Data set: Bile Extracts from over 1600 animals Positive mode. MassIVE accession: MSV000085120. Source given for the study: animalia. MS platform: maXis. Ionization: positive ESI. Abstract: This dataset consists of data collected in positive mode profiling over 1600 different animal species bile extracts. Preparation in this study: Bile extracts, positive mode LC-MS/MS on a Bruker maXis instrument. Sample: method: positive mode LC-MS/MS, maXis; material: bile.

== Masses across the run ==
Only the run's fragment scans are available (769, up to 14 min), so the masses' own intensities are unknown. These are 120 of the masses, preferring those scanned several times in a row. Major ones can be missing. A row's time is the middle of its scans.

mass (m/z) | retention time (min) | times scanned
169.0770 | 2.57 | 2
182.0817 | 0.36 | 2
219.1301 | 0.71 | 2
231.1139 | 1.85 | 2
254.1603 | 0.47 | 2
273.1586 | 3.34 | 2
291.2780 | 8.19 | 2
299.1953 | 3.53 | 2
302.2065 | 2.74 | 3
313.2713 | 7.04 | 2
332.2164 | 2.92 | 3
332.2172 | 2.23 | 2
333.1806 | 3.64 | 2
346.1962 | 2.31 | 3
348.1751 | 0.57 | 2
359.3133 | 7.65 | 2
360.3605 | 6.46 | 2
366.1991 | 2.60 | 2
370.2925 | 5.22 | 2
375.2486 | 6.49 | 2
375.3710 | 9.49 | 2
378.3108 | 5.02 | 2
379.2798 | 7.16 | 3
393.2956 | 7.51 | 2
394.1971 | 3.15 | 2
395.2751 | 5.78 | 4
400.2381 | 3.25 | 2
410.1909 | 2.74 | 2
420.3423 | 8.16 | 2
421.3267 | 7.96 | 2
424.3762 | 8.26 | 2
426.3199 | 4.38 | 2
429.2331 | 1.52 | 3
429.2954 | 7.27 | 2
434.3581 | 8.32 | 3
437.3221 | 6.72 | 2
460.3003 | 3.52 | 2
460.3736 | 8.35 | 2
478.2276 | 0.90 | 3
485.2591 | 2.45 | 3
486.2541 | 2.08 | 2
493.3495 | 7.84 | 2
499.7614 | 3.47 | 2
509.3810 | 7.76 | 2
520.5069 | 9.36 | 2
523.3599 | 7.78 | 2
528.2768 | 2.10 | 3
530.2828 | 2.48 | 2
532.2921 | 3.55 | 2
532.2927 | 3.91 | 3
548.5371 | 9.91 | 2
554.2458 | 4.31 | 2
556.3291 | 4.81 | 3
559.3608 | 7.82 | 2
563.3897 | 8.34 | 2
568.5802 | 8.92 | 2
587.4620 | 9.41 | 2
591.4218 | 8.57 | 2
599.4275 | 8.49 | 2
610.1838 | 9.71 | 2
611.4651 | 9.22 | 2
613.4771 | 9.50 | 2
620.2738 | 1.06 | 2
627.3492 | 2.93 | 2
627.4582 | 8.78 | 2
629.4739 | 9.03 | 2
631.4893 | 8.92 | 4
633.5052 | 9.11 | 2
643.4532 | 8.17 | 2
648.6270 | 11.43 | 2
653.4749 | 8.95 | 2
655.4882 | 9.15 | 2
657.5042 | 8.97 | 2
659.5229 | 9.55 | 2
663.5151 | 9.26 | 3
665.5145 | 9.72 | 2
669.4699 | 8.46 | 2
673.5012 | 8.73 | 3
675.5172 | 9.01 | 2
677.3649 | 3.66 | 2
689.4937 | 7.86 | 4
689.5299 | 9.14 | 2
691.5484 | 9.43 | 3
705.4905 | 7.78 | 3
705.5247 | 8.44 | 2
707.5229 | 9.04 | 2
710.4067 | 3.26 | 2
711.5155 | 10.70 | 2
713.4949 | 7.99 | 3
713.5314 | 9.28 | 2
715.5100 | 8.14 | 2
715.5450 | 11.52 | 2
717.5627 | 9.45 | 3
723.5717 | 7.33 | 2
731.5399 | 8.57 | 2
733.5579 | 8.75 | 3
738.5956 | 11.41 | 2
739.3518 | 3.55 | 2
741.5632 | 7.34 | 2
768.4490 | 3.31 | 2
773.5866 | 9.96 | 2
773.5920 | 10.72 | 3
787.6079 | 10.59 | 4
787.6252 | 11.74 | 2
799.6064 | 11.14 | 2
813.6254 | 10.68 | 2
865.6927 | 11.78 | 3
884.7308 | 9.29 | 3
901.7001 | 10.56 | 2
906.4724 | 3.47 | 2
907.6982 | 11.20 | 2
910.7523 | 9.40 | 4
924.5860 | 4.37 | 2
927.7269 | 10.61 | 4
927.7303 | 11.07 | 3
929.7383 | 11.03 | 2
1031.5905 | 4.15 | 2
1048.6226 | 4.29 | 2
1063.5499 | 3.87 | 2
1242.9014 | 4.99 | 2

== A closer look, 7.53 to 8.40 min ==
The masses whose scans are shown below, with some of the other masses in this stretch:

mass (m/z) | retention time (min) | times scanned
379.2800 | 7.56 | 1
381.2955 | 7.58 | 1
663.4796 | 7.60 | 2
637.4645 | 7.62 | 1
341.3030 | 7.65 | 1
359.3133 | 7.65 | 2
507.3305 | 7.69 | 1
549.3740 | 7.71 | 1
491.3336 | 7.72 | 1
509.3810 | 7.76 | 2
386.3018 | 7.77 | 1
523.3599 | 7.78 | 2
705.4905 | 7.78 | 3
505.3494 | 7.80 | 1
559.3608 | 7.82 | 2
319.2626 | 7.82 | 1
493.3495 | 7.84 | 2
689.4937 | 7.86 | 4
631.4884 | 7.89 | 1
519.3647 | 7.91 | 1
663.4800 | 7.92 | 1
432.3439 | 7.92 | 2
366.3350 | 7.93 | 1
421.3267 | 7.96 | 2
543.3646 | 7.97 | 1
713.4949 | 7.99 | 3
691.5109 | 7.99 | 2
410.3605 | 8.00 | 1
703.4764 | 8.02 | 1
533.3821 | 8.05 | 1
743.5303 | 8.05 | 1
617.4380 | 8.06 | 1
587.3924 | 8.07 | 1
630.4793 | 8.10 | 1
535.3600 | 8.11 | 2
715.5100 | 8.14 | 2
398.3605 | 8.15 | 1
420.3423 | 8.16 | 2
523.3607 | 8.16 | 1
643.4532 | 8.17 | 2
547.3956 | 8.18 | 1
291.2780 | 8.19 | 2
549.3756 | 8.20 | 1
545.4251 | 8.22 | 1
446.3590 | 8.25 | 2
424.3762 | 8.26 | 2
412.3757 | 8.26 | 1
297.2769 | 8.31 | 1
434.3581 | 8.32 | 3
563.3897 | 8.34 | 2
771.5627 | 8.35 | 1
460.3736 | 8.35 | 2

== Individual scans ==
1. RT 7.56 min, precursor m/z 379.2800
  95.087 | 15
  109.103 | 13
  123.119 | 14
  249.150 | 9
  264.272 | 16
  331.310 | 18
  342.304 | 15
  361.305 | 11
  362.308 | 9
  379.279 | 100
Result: Fragments with one fitting formula: 123.119 C9H15+, 109.103 C8H13+. No formula scored well. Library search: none.

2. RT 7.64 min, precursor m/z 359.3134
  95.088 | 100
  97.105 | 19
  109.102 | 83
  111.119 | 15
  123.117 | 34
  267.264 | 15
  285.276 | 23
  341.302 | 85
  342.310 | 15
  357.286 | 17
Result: Composition C21H43O4+; not identified further. This scan alone may not settle the call.

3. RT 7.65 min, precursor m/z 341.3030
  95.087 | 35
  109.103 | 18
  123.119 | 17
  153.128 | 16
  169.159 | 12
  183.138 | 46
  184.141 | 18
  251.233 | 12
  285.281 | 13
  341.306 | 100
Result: Best ion formula, uncertain: C21H41O3+. This scan alone may not settle the call.

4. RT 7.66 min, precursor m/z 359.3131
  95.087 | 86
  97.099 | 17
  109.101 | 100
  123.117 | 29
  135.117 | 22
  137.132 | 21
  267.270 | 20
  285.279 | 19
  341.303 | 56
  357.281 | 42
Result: A weak lead: MG 18:0, C21H42O4, [M+H]+. Estimated probability 0.56.
Annotated peaks: 95.087 C7H11+ | 109.101 C8H13+ | 123.117 C9H15+ | 135.117 C10H15+ | 137.132 C10H17+ | 267.270 C18H35O+ loss of C3H8O3 | 285.279 C18H37O2+ loss of C3H6O2 | 341.303 C21H41O3+ loss of H2O

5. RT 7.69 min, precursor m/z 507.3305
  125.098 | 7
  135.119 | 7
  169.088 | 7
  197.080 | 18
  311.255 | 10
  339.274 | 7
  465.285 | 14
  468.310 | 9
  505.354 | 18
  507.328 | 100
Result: Best ion formula, uncertain: C29H47O7+.

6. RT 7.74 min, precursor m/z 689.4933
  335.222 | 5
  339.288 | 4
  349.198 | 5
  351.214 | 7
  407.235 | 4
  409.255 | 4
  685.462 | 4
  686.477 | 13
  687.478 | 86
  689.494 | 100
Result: Best ion formula, uncertain: C39H70NaO8+.

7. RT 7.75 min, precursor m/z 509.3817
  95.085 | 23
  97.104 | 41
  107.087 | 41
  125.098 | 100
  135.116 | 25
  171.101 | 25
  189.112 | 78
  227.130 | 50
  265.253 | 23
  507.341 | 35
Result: Best ion formula, uncertain: C30H53O6+. Estimated probability 0.80.
Annotated peaks: 95.085 C7H11+ | 107.087 C8H11+ | 125.098 C8H13O+ | 135.116 C10H15+ | 171.101 C9H15O3+ | 189.112 C9H17O4+ | 265.253 C18H33O+

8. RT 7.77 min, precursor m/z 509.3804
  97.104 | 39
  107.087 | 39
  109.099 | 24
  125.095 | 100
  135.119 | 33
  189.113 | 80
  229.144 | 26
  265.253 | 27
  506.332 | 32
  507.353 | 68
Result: Best ion formula, uncertain: C30H53O6+.

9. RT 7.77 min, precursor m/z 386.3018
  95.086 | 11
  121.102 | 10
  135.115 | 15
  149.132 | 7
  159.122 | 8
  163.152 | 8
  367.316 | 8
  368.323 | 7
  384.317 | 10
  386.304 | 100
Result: Fragments with one fitting formula: 121.102 C9H13+, 95.086 C7H11+. No formula scored well. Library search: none.

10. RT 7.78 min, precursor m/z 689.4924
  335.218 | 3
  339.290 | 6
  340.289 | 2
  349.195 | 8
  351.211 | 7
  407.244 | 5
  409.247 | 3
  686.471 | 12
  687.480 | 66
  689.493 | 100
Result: Best ion formula, uncertain: C39H70NaO8+.

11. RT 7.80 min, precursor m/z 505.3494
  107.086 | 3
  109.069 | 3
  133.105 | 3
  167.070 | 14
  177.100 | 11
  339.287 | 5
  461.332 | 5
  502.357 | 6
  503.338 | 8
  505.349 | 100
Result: Best ion formula, uncertain: C30H49O6+.

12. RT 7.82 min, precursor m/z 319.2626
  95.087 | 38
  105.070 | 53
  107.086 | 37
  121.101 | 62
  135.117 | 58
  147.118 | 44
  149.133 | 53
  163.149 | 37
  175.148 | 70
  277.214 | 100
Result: Composition C21H35O2+; not identified further. Estimated probability 0.99.
Annotated peaks: 95.087 C7H11+ | 105.070 C8H9+ | 107.086 C8H11+ | 121.101 C9H13+ loss of C12H22O2 | 135.117 C10H15+ loss of C11H20O2 | 147.118 C11H15+ loss of C10H20O2 | 149.133 C11H17+ loss of C10H18O2 | 163.149 C12H19+ loss of C9H16O2 | 175.148 C13H19+ loss of C8H16O2

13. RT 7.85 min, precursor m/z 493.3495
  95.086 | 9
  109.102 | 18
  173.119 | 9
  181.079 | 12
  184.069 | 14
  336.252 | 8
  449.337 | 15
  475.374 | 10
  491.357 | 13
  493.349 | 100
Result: Fragments with one fitting formula: 109.102 C8H13+, 95.086 C7H11+. No formula scored well. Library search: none.

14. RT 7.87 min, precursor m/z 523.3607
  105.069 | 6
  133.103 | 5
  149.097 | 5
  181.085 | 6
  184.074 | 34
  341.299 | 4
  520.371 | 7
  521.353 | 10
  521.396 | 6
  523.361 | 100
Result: Fragments with one fitting formula: 149.097 C10H13O+. No formula scored well. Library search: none.

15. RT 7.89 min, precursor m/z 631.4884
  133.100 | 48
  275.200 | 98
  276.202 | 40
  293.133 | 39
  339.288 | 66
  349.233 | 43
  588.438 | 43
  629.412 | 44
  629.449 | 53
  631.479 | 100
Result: No formula scored well. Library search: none.

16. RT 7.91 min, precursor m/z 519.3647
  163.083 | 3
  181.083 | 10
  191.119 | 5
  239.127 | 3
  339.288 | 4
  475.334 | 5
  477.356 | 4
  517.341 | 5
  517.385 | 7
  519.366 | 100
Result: Precursor loses C2H2O to 477.356. No formula scored well. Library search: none.

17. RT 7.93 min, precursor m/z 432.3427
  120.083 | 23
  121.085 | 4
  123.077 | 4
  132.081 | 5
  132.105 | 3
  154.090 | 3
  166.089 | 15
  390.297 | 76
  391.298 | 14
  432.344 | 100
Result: [M+H]+ of C27H45NO3; a weak lead is N-Stearoyl phenylalanine, CCCCCCCCCCCCCCCCCC(=O)NC(Cc1ccccc1)C(=O)O or something close to it. Estimated probability 0.51. Likely class: Carboxylic acids and derivatives. This scan alone may not settle the call.
Annotated peaks: 132.081 C9H10N+ | 390.297 C24H40NO3+ loss of C3H6 | 432.344 C27H46NO3+ precursor

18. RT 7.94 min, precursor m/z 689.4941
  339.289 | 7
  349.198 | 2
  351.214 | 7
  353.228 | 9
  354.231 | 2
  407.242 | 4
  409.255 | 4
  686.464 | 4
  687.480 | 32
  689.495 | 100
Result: Best ion formula, uncertain: C39H70NaO8+.

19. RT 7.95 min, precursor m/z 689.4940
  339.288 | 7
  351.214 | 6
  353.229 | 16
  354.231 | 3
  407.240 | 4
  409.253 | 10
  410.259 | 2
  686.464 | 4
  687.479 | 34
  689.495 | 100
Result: Best ion formula, uncertain: C39H70NaO8+. Estimated probability 0.64.
Annotated peaks: 409.253 C21H38NaO6+ | 689.495 C39H70NaO8+ precursor
Ranked candidates for C39H70O8 [M+Na]+: 0.05 CCCCCCCCCCCCCCCC(=O)OCC(CO)OC(=O)CCCC=CCC1C(O)CC(O)C1C=CC(O)CCCCC | 0.04 CCCCCCCCCCCCCCCCCC(=O)OCC(O)COC(=O)CC=CCC1C(O)CC(O)C1C=CC(O)CCCCC | 0.04 CCCCCCCCCCCCCCCCCC(=O)OC(CO)COC(=O)CC=CCC1C(O)CC(O)C1C=CC(O)CCCCC | 0.04 CCCCCCCCCCCCCCCC(=O)OC(CO)COC(=O)CCCC=CCC1C(O)CC(O)C1C=CC(O)CCCCC | 0.83 other

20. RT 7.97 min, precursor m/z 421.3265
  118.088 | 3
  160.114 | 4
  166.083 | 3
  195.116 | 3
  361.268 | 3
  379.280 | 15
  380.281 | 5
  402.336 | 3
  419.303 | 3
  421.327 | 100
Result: Precursor loses C3H6 to 379.280. Fragments with one fitting formula: 118.088 C5H12NO2+. No formula scored well. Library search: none.

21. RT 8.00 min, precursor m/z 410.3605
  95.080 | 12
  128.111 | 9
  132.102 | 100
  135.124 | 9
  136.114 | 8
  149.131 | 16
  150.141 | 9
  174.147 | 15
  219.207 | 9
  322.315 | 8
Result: Best ion formula, uncertain: C25H48NO3+. Estimated probability 0.56.
Annotated peaks: 132.102 C6H14NO2+

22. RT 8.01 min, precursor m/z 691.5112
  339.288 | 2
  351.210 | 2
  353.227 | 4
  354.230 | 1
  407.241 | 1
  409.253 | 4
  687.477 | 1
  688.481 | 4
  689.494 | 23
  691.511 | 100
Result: Best ion formula, uncertain: C39H72NaO8+. This scan alone may not settle the call.

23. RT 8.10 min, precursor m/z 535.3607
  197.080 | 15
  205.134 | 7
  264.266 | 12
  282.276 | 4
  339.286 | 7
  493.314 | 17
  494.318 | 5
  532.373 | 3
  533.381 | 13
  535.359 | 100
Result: Precursor loses C3H6 to 493.314. No formula scored well. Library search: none.

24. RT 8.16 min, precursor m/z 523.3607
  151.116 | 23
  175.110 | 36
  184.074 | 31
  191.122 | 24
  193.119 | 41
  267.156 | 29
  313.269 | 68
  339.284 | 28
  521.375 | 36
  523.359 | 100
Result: No formula scored well. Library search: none.

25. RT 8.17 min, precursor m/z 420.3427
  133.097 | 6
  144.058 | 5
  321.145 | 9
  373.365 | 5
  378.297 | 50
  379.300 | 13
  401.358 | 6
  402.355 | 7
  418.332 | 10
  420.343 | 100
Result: A weak lead: Cer 24:1;O2, C24H47NO3, [M+Na]+.

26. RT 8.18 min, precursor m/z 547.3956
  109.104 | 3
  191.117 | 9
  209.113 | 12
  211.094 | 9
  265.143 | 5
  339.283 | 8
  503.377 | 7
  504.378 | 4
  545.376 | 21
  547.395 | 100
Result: Best ion formula, uncertain: C33H55O6+. This spectrum alone may not be enough to confirm it.

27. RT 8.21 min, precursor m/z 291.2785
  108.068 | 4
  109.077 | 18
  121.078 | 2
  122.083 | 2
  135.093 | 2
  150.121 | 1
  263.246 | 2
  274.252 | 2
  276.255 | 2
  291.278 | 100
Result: Composition C19H35N2+; not identified further. Estimated probability 0.99.
Annotated peaks: 109.077 C6H9N2+ loss of C13H26 | 121.078 C7H9N2+ loss of C12H26 | 135.093 C8H11N2+ loss of C11H24 | 263.246 C17H31N2+ loss of C2H4 | 274.252 C19H32N+ loss of NH3 | 291.278 C19H35N2+ precursor

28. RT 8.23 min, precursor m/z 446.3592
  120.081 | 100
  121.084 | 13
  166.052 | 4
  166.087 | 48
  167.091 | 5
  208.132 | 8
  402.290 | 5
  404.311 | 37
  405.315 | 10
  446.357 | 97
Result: Best ion formula, uncertain: C26H49NNaO3+. This ion alone may not settle the call. Estimated probability 0.78.
Annotated peaks: 120.081 C8H10N+ | 166.087 C9H12NO2+ | 208.132 C10H19NNaO2+ | 404.311 C23H43NNaO3+ loss of C3H6 | 446.357 C26H49NNaO3+ precursor

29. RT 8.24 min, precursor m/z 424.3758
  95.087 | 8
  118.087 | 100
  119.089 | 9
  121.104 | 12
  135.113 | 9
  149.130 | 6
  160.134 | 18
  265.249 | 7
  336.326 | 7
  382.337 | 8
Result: Best ion formula, uncertain: C26H50NO3+. Estimated probability 0.62.
Annotated peaks: 95.087 C7H11+ | 118.087 C5H12NO2+ | 160.134 C8H18NO2+ | 336.326 C22H42NO+ loss of C4H8O2

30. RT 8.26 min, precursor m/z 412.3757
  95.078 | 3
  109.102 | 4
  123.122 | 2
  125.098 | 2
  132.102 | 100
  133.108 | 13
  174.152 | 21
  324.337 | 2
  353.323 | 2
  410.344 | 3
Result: C25H50NO3+; most likely C25H49NO3 as [M+H]+. No structure assigned. Estimated probability 0.88. Likely class: Carboxylic acids and derivatives.
Annotated peaks: 109.102 C8H13+ | 132.102 C6H14NO2+

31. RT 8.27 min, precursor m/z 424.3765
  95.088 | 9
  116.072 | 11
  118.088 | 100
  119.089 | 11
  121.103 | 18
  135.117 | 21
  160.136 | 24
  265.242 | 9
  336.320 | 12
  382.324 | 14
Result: Best ion formula, uncertain: C26H50NO3+. Estimated probability 0.80.
Annotated peaks: 116.072 C5H10NO2+ | 118.088 C5H12NO2+ | 135.117 C10H15+

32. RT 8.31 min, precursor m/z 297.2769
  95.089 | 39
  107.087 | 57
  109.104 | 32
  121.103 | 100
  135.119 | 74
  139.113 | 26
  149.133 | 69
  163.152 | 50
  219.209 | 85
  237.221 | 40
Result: A weak lead: FA 16:1 ester of isopropanol, C19H36O2, [M+H]+. Estimated probability 0.55.
Annotated peaks: 107.087 C8H11+ | 121.103 C9H13+ | 139.113 C9H15O+ loss of C10H22O | 149.133 C11H17+ | 237.221 C16H29O+ loss of C3H8O

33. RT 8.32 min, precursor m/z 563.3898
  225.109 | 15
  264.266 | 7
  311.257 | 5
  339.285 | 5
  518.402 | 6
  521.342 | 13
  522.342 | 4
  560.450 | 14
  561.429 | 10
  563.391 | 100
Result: Best ion formula, uncertain: C31H56NaO7+. This scan alone may not settle the call.

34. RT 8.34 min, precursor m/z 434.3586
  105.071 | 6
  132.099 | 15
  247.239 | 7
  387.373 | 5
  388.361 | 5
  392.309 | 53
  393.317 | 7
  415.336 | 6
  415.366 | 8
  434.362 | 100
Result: Comes out with scan 30, and together they fit one molecule, C25H49NO3, as [M+H]+ there and [M+Na]+ here. That would make the ion C25H49NNaO3+.

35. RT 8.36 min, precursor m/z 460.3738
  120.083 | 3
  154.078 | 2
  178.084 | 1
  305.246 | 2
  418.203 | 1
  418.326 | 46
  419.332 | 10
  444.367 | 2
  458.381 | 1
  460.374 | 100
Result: Formula candidates: C24H50N3O5+, score 0.08. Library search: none.

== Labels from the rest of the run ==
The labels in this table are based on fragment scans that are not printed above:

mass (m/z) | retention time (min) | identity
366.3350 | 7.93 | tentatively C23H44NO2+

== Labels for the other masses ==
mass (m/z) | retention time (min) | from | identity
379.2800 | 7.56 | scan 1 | unassigned
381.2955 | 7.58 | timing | probably [M+Na]+ of the molecule that gives 359.3133 (tentatively MG 18:0)
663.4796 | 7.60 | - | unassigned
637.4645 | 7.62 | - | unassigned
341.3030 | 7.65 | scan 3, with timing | probably [M+H-H2O]+ of the molecule that gives 359.3133 (tentatively MG 18:0)
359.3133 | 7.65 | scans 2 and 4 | tentatively MG 18:0, C21H42O4 [M+H]+
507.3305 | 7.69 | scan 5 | tentatively C29H47O7+
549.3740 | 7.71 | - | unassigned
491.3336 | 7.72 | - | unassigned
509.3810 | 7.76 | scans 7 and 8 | tentatively C30H53O6+
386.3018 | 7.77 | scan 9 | unassigned
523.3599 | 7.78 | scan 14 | unassigned
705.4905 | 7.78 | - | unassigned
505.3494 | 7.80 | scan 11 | tentatively C30H49O6+
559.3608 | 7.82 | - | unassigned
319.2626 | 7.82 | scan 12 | C21H35O2+
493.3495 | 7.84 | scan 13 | unassigned
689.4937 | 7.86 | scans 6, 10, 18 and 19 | tentatively C39H70NaO8+
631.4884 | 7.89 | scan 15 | unassigned
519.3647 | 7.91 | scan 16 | unassigned
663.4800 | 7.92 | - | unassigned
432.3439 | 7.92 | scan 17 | tentatively N-Stearoyl phenylalanine or an isomer, C27H45NO3 [M+H]+
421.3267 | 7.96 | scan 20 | unassigned
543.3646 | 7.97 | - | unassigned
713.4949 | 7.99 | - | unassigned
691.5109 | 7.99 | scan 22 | tentatively C39H72NaO8+
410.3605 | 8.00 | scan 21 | tentatively C25H48NO3+
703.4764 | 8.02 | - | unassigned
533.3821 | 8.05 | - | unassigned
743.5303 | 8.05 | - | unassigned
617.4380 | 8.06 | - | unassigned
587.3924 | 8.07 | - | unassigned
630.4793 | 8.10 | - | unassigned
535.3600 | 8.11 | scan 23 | unassigned
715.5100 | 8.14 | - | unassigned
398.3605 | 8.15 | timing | probably [M+H]+ of the molecule that gives 420.3423 (tentatively Cer 24:1;O2)
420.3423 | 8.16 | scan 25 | tentatively Cer 24:1;O2, C24H47NO3 [M+Na]+
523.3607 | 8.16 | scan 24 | unassigned
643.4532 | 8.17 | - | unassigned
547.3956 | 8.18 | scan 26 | tentatively C33H55O6+
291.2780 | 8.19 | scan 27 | C19H35N2+
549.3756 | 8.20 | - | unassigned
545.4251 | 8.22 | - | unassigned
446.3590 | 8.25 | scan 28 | tentatively C26H49NNaO3+
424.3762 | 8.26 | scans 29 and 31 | tentatively C26H50NO3+
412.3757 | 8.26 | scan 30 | probably C25H49NO3 [M+H]+
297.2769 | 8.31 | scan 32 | tentatively FA 16:1 ester of isopropanol, C19H36O2 [M+H]+
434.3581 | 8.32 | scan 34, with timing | probably [M+Na]+ of the molecule that gives 412.3757 (C25H49NO3)
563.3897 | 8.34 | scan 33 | tentatively C31H56NaO7+
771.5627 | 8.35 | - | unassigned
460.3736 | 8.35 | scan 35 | unassigned

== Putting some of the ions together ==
- At 7.65 min, 3 masses probably come from one molecule, tentatively MG 18:0 (C21H42O4): 359.3133 [M+H]+, 381.2955 [M+Na]+ and 341.3030 [M+H-H2O]+.
- At 8.16 min, 2 masses probably come from one molecule, tentatively Cer 24:1;O2 (C24H47NO3): 420.3423 [M+Na]+ and 398.3605 [M+H]+.
- At 8.26 min, 2 masses probably come from one molecule, C25H49NO3: 412.3757 [M+H]+ and 434.3581 [M+Na]+.